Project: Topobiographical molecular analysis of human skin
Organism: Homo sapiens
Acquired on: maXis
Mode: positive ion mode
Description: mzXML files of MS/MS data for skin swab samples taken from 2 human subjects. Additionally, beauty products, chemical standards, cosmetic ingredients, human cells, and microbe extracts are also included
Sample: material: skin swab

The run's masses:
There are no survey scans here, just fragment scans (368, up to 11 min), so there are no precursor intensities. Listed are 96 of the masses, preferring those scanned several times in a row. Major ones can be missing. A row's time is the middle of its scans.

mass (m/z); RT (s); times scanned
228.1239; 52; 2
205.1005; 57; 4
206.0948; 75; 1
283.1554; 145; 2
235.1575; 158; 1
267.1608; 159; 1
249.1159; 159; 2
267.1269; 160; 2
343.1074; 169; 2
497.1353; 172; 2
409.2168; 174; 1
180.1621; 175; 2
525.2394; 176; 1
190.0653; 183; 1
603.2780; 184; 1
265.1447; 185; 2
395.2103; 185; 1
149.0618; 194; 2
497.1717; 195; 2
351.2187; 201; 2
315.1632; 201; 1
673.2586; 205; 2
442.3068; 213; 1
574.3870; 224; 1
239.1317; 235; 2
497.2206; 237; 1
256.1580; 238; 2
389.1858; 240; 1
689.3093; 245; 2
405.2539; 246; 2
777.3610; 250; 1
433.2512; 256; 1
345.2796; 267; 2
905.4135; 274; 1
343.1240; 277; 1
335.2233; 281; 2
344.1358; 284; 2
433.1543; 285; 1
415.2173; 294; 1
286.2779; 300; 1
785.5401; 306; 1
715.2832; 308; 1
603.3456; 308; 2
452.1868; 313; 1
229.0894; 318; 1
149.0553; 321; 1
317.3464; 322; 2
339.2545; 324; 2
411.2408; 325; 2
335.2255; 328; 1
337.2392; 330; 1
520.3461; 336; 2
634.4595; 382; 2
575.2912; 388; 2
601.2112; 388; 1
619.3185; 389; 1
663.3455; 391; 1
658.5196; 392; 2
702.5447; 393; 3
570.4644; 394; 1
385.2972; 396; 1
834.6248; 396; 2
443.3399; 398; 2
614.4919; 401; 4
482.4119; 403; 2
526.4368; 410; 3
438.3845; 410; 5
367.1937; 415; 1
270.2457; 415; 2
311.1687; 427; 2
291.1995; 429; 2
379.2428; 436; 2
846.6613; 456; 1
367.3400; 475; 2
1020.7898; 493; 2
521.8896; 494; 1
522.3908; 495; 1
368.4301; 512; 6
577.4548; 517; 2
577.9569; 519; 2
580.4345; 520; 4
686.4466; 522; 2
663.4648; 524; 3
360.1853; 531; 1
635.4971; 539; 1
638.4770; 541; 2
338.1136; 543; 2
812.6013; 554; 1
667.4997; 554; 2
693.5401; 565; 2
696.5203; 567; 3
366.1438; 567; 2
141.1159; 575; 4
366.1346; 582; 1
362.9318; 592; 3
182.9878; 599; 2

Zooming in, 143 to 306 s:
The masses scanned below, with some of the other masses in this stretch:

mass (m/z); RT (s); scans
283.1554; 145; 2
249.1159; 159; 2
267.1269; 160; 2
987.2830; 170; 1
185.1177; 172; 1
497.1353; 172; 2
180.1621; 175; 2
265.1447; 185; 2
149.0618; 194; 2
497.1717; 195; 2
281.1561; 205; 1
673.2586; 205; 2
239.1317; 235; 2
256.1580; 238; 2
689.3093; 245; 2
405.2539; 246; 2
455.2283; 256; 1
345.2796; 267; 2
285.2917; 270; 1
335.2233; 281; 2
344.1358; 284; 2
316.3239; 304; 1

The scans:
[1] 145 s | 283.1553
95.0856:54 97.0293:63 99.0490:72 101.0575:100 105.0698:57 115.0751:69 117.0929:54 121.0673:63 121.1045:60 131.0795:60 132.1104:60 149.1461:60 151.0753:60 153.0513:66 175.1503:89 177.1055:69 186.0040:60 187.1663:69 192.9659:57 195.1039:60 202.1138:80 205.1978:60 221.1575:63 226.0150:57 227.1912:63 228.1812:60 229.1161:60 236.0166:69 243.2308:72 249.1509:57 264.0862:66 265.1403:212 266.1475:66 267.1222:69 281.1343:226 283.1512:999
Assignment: Ion formula probably C15H23O5+. This scan alone may not settle the call.

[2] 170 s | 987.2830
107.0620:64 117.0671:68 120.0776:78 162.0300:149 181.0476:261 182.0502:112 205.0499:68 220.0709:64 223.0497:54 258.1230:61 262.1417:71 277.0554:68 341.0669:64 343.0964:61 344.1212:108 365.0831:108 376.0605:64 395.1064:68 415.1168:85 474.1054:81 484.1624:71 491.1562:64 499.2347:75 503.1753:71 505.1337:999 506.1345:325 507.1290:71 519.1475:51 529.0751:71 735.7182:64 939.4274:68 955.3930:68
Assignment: Ion formula probably C44H52NaO24+. Another ion of the same compound would help confirm this.
Assigned peaks:
  205.0499 = C11H9O4+
  277.0554 = C10H13O9+

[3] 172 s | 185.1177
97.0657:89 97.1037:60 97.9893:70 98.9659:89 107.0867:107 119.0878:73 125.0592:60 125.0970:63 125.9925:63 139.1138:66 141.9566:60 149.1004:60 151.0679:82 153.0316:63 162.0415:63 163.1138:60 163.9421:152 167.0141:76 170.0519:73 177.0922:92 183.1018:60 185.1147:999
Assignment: Ion formula probably C10H17O3+. This scan alone may not settle the call.

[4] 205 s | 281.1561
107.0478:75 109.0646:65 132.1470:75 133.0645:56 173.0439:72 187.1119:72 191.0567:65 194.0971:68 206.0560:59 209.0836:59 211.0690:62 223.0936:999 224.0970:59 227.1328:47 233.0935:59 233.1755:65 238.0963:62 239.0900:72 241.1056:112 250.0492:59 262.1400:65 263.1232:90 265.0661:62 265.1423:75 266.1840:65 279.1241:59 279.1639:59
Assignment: Ion formula probably C19H21O2+. This scan alone may not settle the call. Much of the strong signal is not assigned to this ion.

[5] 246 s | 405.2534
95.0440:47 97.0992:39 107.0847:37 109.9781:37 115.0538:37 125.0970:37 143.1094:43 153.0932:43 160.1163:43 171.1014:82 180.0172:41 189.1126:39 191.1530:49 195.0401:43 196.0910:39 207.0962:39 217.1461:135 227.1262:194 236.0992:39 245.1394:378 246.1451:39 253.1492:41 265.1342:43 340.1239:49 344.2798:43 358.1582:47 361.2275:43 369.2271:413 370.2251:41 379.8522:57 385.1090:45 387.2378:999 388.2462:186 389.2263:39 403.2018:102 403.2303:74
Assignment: Ion formula probably C24H34N2NaO2+. Another ion of the same compound would help confirm this.
Assigned peaks:
  195.0401 = C11H8NaO2+
  265.1342 = C17H17N2O+
  387.2378 = C24H32N2NaO+

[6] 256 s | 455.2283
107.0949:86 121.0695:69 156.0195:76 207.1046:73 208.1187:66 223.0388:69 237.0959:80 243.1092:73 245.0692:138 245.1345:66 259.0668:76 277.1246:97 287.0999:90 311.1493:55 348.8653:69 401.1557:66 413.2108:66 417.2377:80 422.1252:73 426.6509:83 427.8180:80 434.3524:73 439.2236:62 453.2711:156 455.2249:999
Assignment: Ion formula probably C21H36NaO9+. Another ion of the same compound would help confirm this.

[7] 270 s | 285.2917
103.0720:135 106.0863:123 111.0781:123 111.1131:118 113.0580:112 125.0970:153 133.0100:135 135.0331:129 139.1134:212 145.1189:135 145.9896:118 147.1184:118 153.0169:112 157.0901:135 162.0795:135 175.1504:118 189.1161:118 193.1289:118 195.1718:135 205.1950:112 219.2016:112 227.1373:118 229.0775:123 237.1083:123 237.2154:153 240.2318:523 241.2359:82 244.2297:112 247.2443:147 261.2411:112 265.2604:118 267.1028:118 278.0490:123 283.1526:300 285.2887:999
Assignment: Ion formula probably C17H37N2O+. This scan alone may not settle the call. Much of the strong signal is not assigned to this ion.

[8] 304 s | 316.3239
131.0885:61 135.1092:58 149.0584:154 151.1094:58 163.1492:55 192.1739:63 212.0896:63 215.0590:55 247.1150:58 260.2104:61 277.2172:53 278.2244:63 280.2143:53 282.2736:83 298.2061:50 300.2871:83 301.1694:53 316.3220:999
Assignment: Ion formula probably C19H42NO2+. This scan alone may not settle the call.

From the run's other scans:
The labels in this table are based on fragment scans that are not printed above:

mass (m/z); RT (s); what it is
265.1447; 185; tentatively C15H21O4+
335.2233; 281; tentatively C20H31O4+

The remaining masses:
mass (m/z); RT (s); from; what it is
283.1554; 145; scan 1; tentatively C15H23O5+
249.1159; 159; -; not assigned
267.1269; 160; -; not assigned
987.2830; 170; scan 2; tentatively C44H52NaO24+
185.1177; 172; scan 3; tentatively C10H17O3+
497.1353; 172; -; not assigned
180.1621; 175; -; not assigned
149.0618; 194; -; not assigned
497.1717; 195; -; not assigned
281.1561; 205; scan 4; tentatively C19H21O2+ (the spectrum may be mixed)
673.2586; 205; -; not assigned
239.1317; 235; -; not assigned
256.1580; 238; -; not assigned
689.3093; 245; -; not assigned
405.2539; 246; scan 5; tentatively C24H34N2NaO2+
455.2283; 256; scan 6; tentatively C21H36NaO9+
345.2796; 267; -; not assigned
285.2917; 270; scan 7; tentatively C17H37N2O+ (the spectrum may be mixed)
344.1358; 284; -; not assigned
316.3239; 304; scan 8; tentatively C19H42NO2+